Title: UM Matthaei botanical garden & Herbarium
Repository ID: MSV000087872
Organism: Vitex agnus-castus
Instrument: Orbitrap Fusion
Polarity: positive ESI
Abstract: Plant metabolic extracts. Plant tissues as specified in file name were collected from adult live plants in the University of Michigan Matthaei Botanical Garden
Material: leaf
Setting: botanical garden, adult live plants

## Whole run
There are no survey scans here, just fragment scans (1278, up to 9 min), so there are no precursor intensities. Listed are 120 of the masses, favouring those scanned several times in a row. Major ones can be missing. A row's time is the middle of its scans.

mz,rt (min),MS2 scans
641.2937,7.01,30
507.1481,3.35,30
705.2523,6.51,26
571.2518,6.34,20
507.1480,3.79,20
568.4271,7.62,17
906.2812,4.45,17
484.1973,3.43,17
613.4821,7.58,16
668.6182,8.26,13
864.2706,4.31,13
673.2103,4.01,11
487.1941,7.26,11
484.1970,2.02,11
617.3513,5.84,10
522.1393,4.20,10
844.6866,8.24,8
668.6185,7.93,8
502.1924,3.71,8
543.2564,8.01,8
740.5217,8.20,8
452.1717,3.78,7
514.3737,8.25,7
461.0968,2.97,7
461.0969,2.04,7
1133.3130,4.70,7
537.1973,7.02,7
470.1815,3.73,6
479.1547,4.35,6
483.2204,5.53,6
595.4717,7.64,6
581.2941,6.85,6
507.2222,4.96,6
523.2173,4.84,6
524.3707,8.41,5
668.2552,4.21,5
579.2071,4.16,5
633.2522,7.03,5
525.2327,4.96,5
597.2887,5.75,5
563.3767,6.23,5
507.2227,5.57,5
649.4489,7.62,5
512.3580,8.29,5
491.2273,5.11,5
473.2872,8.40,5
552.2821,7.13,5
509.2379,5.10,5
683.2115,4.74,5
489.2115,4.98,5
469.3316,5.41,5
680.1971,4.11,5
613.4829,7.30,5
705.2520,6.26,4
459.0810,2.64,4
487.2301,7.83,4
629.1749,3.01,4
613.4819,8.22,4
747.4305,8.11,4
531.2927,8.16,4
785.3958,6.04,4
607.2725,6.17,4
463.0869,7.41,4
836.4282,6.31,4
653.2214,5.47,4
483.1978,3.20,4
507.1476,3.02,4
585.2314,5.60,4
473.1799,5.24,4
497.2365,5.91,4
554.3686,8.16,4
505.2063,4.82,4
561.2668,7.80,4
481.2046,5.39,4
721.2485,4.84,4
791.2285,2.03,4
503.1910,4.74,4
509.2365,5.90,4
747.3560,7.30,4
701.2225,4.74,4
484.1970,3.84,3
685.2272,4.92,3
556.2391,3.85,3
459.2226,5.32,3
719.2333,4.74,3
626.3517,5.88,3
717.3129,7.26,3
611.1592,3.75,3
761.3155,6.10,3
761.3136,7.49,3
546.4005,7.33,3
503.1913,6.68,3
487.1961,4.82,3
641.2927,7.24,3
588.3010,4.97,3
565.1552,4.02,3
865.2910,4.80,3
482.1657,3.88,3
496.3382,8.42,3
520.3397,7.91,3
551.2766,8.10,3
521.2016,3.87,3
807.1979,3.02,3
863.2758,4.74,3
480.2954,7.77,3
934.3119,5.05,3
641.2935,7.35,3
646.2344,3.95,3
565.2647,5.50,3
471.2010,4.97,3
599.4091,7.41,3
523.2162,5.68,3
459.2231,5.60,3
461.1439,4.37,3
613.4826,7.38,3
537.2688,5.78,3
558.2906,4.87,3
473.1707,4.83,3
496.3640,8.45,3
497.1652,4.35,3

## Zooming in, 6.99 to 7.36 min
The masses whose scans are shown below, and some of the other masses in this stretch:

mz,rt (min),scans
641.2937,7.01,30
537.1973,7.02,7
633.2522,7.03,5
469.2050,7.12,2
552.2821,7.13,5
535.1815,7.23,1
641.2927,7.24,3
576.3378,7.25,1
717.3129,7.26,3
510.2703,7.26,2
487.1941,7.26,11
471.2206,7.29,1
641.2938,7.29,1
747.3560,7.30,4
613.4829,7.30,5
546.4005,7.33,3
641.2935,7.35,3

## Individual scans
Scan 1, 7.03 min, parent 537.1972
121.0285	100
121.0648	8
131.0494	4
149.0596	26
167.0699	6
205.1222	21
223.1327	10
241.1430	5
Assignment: The ion is C26H33O12+. Estimated probability 0.94.
Peak formulas, by exact mass: 241.1430 C13H21O4+; 223.1327 C13H19O3+; 205.1222 C13H17O2+; 167.0699 C9H11O3+; 149.0596 C9H9O2+; 131.0494 C9H7O+; 121.0648 C8H9O+; 121.0285 C7H5O2+

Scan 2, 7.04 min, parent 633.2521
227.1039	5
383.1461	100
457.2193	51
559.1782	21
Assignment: Ion formula probably C30H42NaO13+. Estimated probability 0.61.
Peak formulas, by exact mass: 559.1782 C26H32NaO12+ (loss of C4H10O); 457.2193 C24H34NaO7+; 383.1461 C20H24NaO6+; 227.1039 C13H16NaO2+

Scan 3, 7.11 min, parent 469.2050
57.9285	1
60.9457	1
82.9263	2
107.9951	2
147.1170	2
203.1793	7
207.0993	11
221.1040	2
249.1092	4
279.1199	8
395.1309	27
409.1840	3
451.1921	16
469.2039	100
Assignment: Likely formula C21H34O10 ([M+Na]+, ion C21H34NaO10+). Estimated probability 0.82.
Peak formulas, by exact mass: 469.2039 C21H34NaO10+ (precursor); 451.1921 C21H32NaO9+ (loss of H2O); 409.1840 C19H30NaO8+ (loss of C2H4O2); 395.1309 C17H24NaO9+ (loss of C4H10O); 279.1199 C13H20NaO5+; 249.1092 C12H18NaO4+; 207.0993 C10H16NaO3+; 203.1793 C15H23+; 147.1170 C11H15+

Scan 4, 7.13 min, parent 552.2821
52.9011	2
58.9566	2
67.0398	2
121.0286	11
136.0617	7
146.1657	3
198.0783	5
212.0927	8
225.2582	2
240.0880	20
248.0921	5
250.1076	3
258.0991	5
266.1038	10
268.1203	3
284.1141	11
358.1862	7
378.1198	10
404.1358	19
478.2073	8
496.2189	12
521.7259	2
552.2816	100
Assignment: Precursor loses C4H8 to 496.2189. Low-mass fragments fit 146.1657 C7H20N3+.

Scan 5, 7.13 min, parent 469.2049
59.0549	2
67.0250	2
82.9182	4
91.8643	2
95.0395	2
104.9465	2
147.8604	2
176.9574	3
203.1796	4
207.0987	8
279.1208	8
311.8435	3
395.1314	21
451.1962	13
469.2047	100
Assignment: Likely formula C21H34O10 ([M+Na]+, ion C21H34NaO10+). Estimated probability 0.80.
Peak formulas, by exact mass: 469.2047 C21H34NaO10+ (precursor); 451.1962 C21H32NaO9+ (loss of H2O); 395.1314 C17H24NaO9+ (loss of C4H10O); 279.1208 C13H20NaO5+; 207.0987 C10H16NaO3+; 203.1796 C15H23+

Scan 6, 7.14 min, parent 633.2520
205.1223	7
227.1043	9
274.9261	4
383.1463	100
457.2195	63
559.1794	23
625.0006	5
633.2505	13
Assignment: Ion formula probably C30H42NaO13+. Estimated probability 0.61.
Peak formulas, by exact mass: 633.2505 C30H42NaO13+ (precursor); 559.1794 C26H32NaO12+ (loss of C4H10O); 457.2195 C24H34NaO7+; 383.1463 C20H24NaO6+; 227.1043 C13H16NaO2+; 205.1223 C13H17O2+

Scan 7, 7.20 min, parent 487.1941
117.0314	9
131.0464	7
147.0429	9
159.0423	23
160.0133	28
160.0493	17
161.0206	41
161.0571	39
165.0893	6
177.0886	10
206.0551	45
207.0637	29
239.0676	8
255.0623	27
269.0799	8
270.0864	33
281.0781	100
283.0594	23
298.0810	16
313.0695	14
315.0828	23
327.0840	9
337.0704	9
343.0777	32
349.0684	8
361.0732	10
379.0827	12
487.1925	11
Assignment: Likely formula C24H32O9 ([M+Na]+, ion C24H32NaO9+). Estimated probability 0.79.
Peak formulas, by exact mass: 487.1925 C24H32NaO9+ (precursor); 343.0777 C16H16NaO7+; 327.0840 C16H16NaO6+; 315.0828 C15H16NaO6+; 313.0695 C15H14NaO6+; 298.0810 C15H15NaO5+•; 283.0594 C14H12NaO5+; 281.0781 C15H14NaO4+; 270.0864 C14H15NaO4+•; 255.0623 C13H12NaO4+; 239.0676 C13H12NaO3+; 207.0637 C9H12NaO4+; 206.0551 C9H11NaO4+•; 177.0886 C9H14NaO2+; 165.0893 C8H14NaO2+; 161.0571 C8H10NaO2+; 161.0206 C7H6NaO3+; 160.0493 C8H9NaO2+•; 160.0133 C7H5NaO3+•; 159.0423 C8H8NaO2+; 131.0464 C7H8NaO+; 117.0314 C6H6NaO+

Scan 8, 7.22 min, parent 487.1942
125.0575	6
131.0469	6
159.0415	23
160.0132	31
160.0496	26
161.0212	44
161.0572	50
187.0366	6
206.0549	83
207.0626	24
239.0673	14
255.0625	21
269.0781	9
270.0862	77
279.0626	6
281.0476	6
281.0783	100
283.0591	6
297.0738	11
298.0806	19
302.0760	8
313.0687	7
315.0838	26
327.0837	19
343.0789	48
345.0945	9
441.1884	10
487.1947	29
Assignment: Likely formula C24H32O9 ([M+Na]+, ion C24H32NaO9+). Estimated probability 0.80.
Peak formulas, by exact mass: 487.1947 C24H32NaO9+ (precursor); 441.1884 C23H30NaO7+ (loss of CH2O2); 345.0945 C16H18NaO7+; 343.0789 C16H16NaO7+; 327.0837 C16H16NaO6+; 315.0838 C15H16NaO6+; 313.0687 C15H14NaO6+; 298.0806 C15H15NaO5+•; 297.0738 C15H14NaO5+; 283.0591 C14H12NaO5+; 281.0783 C15H14NaO4+; 279.0626 C15H12NaO4+; 270.0862 C14H15NaO4+•; 269.0781 C14H14NaO4+; 255.0625 C13H12NaO4+; 239.0673 C13H12NaO3+; 207.0626 C9H12NaO4+; 206.0549 C9H11NaO4+•; 187.0366 C9H8NaO3+; 161.0572 C8H10NaO2+; 161.0212 C7H6NaO3+; 160.0496 C8H9NaO2+•; 160.0132 C7H5NaO3+•; 159.0415 C8H8NaO2+; 131.0469 C7H8NaO+; 125.0575 C5H10NaO2+

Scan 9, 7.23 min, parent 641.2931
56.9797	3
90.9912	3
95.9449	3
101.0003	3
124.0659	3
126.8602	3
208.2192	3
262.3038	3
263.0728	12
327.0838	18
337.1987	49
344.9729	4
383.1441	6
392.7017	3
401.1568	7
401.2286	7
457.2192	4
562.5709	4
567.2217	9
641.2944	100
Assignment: Ion formula probably C33H46NaO11+. Estimated probability 0.67.
Peak formulas, by exact mass: 641.2944 C33H46NaO11+ (precursor); 567.2217 C29H36NaO10+ (loss of C4H10O); 457.2192 C24H34NaO7+; 401.2286 C22H34NaO5+; 401.1568 C20H26NaO7+; 337.1987 C17H30NaO5+; 327.0838 C16H16NaO6+; 263.0728 C8H16NaO8+

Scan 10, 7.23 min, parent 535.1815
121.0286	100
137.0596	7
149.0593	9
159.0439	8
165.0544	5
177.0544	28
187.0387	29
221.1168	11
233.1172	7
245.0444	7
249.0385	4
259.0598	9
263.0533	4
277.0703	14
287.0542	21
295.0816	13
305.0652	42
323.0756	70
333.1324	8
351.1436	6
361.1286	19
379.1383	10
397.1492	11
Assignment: The ion is C26H31O12+. Estimated probability 0.95.
Peak formulas, by exact mass: 397.1492 C19H25O9+; 379.1383 C19H23O8+; 361.1286 C19H21O7+; 351.1436 C18H23O7+; 333.1324 C18H21O6+; 323.0756 C15H15O8+; 305.0652 C15H13O7+; 295.0816 C14H15O7+; 287.0542 C15H11O6+; 277.0703 C14H13O6+; 259.0598 C14H11O5+; 249.0385 C12H9O6+; 245.0444 C13H9O5+; 233.1172 C14H17O3+; 221.1168 C13H17O3+; 187.0387 C11H7O3+; 177.0544 C10H9O3+; 165.0544 C9H9O3+; 159.0439 C10H7O2+; 149.0593 C9H9O2+; 137.0596 C8H9O2+; 121.0286 C7H5O2+

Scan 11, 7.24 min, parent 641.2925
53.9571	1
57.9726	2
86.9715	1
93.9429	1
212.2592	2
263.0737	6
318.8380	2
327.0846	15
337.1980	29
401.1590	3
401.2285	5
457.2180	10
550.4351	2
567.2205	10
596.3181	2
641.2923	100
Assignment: Ion formula probably C33H46NaO11+. Estimated probability 0.67.
Peak formulas, by exact mass: 641.2923 C33H46NaO11+ (precursor); 567.2205 C29H36NaO10+ (loss of C4H10O); 457.2180 C24H34NaO7+; 401.2285 C22H34NaO5+; 337.1980 C17H30NaO5+; 327.0846 C16H16NaO6+; 263.0737 C8H16NaO8+

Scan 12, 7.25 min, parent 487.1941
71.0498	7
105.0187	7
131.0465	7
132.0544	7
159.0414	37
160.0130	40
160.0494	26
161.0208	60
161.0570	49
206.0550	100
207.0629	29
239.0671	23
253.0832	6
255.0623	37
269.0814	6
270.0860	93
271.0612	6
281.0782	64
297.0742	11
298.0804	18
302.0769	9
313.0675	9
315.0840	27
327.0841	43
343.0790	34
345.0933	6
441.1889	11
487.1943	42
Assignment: Likely formula C24H32O9 ([M+Na]+, ion C24H32NaO9+). Estimated probability 0.80.
Peak formulas, by exact mass: 487.1943 C24H32NaO9+ (precursor); 441.1889 C23H30NaO7+ (loss of CH2O2); 345.0933 C16H18NaO7+; 343.0790 C16H16NaO7+; 327.0841 C16H16NaO6+; 315.0840 C15H16NaO6+; 313.0675 C15H14NaO6+; 298.0804 C15H15NaO5+•; 297.0742 C15H14NaO5+; 281.0782 C15H14NaO4+; 271.0612 C15H11O5+; 270.0860 C14H15NaO4+•; 269.0814 C16H13O4+; 255.0623 C13H12NaO4+; 253.0832 C14H14NaO3+; 239.0671 C13H12NaO3+; 207.0629 C9H12NaO4+; 206.0550 C9H11NaO4+•; 161.0570 C8H10NaO2+; 161.0208 C7H6NaO3+; 160.0494 C8H9NaO2+•; 160.0130 C7H5NaO3+•; 159.0414 C8H8NaO2+; 131.0465 C7H8NaO+; 105.0187 C3H5O4+; 71.0498 C4H7O+

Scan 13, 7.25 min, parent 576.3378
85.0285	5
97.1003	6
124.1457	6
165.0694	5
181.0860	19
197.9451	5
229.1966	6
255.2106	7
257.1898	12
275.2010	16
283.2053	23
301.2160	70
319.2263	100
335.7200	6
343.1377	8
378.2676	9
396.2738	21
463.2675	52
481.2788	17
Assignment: The ion is C28H50NO11+. Estimated probability 0.97.
Peak formulas, by exact mass: 481.2788 C26H41O8+; 463.2675 C26H39O7+; 396.2738 C22H38NO5+; 343.1377 C16H23O8+; 319.2263 C20H31O3+; 301.2160 C20H29O2+; 283.2053 C20H27O+; 275.2010 C18H27O2+; 257.1898 C18H25O+; 255.2106 C19H27+; 181.0860 C10H13O3+; 165.0694 C13H9+; 97.1003 C7H13+; 85.0285 C4H5O2+

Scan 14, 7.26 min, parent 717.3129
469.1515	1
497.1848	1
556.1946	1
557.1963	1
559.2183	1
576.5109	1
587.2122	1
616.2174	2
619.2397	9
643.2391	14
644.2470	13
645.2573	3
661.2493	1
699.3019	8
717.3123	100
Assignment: Tentative formulas, best first: C37H49O14+ 0.67; C39H49N4O5S2+ 0.19. If right, neutral C37H48O14, [M+H]+. Assuming C37H49O14+: fragments: 699.3019 C37H47O13+, 661.2493 C33H41O14+, 645.2573 C33H41O13+, 643.2391 C33H39O13+, 619.2397 C31H39O13+, 587.2122 C30H35O12+, 559.2183 C29H35O11+, 497.1848 C20H33O14+, 469.1515 C25H25O9+. Precursor loses H2O to 699.3019.

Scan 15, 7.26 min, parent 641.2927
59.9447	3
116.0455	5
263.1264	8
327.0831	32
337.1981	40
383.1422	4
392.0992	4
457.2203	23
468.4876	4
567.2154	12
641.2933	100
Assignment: Likely formula C33H46O11 ([M+Na]+, ion C33H46NaO11+). Estimated probability 0.75.
Peak formulas, by exact mass: 641.2933 C33H46NaO11+ (precursor); 337.1981 C17H30NaO5+; 327.0831 C16H16NaO6+; 263.1264 C13H20NaO4+

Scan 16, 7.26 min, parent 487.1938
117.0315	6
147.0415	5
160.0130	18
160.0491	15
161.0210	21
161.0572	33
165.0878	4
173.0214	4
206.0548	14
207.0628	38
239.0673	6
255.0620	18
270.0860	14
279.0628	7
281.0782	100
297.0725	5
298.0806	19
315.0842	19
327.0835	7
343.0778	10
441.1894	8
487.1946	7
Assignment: Likely formula C24H32O9 ([M+Na]+, ion C24H32NaO9+). Estimated probability 0.79.
Peak formulas, by exact mass: 487.1946 C24H32NaO9+ (precursor); 441.1894 C23H30NaO7+ (loss of CH2O2); 343.0778 C16H16NaO7+; 327.0835 C16H16NaO6+; 315.0842 C15H16NaO6+; 298.0806 C15H15NaO5+•; 297.0725 C15H14NaO5+; 281.0782 C15H14NaO4+; 279.0628 C15H12NaO4+; 270.0860 C14H15NaO4+•; 255.0620 C13H12NaO4+; 239.0673 C13H12NaO3+; 207.0628 C9H12NaO4+; 206.0548 C9H11NaO4+•; 173.0214 C8H6NaO3+; 165.0878 C8H14NaO2+; 161.0572 C8H10NaO2+; 161.0210 C7H6NaO3+; 160.0491 C8H9NaO2+•; 160.0130 C7H5NaO3+•; 147.0415 C7H8NaO2+; 117.0315 C6H6NaO+

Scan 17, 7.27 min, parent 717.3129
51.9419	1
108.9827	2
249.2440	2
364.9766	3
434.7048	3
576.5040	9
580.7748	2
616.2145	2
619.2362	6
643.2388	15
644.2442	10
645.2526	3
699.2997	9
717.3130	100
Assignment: Tentative formulas, best first: C37H49O14+ 0.74. If right, neutral C37H48O14, [M+H]+. Assuming C37H49O14+: fragments: 699.2997 C37H47O13+, 645.2526 C33H41O13+, 643.2388 C33H39O13+, 619.2362 C31H39O13+.

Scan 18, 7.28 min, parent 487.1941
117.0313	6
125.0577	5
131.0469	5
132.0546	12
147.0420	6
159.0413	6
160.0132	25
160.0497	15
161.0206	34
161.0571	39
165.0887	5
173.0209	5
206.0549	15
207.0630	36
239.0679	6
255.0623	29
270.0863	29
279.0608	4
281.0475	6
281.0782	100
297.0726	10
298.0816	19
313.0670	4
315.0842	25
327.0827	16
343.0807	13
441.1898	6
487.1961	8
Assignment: Likely formula C24H32O9 ([M+Na]+, ion C24H32NaO9+). Estimated probability 0.80.
Peak formulas, by exact mass: 487.1961 C24H32NaO9+ (precursor); 441.1898 C23H30NaO7+ (loss of CH2O2); 343.0807 C16H16NaO7+; 327.0827 C16H16NaO6+; 315.0842 C15H16NaO6+; 313.0670 C15H14NaO6+; 298.0816 C15H15NaO5+•; 297.0726 C15H14NaO5+; 281.0782 C15H14NaO4+; 270.0863 C14H15NaO4+•; 255.0623 C13H12NaO4+; 239.0679 C13H12NaO3+; 207.0630 C9H12NaO4+; 206.0549 C9H11NaO4+•; 173.0209 C8H6NaO3+; 165.0887 C8H14NaO2+; 161.0571 C8H10NaO2+; 161.0206 C7H6NaO3+; 160.0497 C8H9NaO2+•; 160.0132 C7H5NaO3+•; 159.0413 C8H8NaO2+; 147.0420 C7H8NaO2+; 131.0469 C7H8NaO+; 125.0577 C5H10NaO2+; 117.0313 C6H6NaO+

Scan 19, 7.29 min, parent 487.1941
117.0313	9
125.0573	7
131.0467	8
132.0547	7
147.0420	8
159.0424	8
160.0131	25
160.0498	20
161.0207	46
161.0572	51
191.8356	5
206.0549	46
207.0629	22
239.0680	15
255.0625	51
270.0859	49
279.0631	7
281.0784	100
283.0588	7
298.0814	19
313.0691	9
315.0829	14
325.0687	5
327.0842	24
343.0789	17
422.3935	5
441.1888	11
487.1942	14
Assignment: Likely formula C24H32O9 ([M+Na]+, ion C24H32NaO9+). Estimated probability 0.80.
Peak formulas, by exact mass: 487.1942 C24H32NaO9+ (precursor); 441.1888 C23H30NaO7+ (loss of CH2O2); 343.0789 C16H16NaO7+; 327.0842 C16H16NaO6+; 325.0687 C16H14NaO6+; 315.0829 C15H16NaO6+; 313.0691 C15H14NaO6+; 298.0814 C15H15NaO5+•; 283.0588 C14H12NaO5+; 281.0784 C15H14NaO4+; 279.0631 C15H12NaO4+; 270.0859 C14H15NaO4+•; 255.0625 C13H12NaO4+; 239.0680 C13H12NaO3+; 207.0629 C9H12NaO4+; 206.0549 C9H11NaO4+•; 161.0572 C8H10NaO2+; 161.0207 C7H6NaO3+; 160.0498 C8H9NaO2+•; 160.0131 C7H5NaO3+•; 159.0424 C8H8NaO2+; 147.0420 C7H8NaO2+; 131.0467 C7H8NaO+; 125.0573 C5H10NaO2+; 117.0313 C6H6NaO+

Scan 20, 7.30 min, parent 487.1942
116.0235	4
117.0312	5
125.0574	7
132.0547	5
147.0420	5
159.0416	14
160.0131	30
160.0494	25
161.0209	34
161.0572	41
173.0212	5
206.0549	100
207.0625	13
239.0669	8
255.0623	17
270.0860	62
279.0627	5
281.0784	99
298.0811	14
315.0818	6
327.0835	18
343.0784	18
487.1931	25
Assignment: Likely formula C24H32O9 ([M+Na]+, ion C24H32NaO9+). Estimated probability 0.80.
Peak formulas, by exact mass: 487.1931 C24H32NaO9+ (precursor); 343.0784 C16H16NaO7+; 327.0835 C16H16NaO6+; 298.0811 C15H15NaO5+•; 281.0784 C15H14NaO4+; 279.0627 C15H12NaO4+; 270.0860 C14H15NaO4+•; 255.0623 C13H12NaO4+; 239.0669 C13H12NaO3+; 207.0625 C9H12NaO4+; 206.0549 C9H11NaO4+•; 173.0212 C8H6NaO3+; 161.0572 C8H10NaO2+; 161.0209 C7H6NaO3+; 160.0494 C8H9NaO2+•; 160.0131 C7H5NaO3+•; 159.0416 C8H8NaO2+; 147.0420 C7H8NaO2+; 125.0574 C5H10NaO2+; 117.0312 C6H6NaO+

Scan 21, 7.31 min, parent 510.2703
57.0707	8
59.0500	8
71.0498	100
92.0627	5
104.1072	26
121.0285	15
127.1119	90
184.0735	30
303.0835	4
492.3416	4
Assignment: Tentative formulas, best first: C26H40NO9+ 0.74. Assuming C26H40NO9+: assigned ions: 127.1119 C8H15O+, 121.0285 C7H5O2+, 71.0498 C4H7O+, 59.0500 C3H7O+, 57.0707 C4H9+.

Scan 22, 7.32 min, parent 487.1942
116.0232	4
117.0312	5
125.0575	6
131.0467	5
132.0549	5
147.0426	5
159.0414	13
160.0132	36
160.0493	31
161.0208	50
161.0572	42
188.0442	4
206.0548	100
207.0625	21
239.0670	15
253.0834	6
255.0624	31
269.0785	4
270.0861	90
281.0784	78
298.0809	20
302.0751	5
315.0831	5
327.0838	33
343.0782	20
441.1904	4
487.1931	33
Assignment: Likely formula C24H32O9 ([M+Na]+, ion C24H32NaO9+). Estimated probability 0.80.
Peak formulas, by exact mass: 487.1931 C24H32NaO9+ (precursor); 441.1904 C23H30NaO7+ (loss of CH2O2); 343.0782 C16H16NaO7+; 327.0838 C16H16NaO6+; 315.0831 C15H16NaO6+; 298.0809 C15H15NaO5+•; 281.0784 C15H14NaO4+; 270.0861 C14H15NaO4+•; 269.0785 C14H14NaO4+; 255.0624 C13H12NaO4+; 253.0834 C14H14NaO3+; 239.0670 C13H12NaO3+; 207.0625 C9H12NaO4+; 206.0548 C9H11NaO4+•; 161.0572 C8H10NaO2+; 161.0208 C7H6NaO3+; 160.0493 C8H9NaO2+•; 160.0132 C7H5NaO3+•; 159.0414 C8H8NaO2+; 147.0426 C7H8NaO2+; 131.0467 C7H8NaO+; 125.0575 C5H10NaO2+; 117.0312 C6H6NaO+

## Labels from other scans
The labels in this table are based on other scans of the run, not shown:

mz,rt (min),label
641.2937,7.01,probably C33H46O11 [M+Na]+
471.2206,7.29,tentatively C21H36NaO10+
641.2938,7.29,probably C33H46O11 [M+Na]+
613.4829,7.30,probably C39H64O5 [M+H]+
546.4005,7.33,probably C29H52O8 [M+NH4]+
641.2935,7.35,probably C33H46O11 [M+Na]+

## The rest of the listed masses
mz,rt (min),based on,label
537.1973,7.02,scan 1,C26H33O12+
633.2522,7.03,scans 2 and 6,tentatively C30H42NaO13+
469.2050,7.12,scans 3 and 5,probably C21H34O10 [M+Na]+
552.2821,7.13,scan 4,unknown
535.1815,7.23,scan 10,C26H31O12+
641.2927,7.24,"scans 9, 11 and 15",probably C33H46O11 [M+Na]+
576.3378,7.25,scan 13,C28H50NO11+
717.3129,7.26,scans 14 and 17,unknown
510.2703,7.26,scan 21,unknown
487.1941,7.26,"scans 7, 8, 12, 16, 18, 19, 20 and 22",probably C24H32O9 [M+Na]+
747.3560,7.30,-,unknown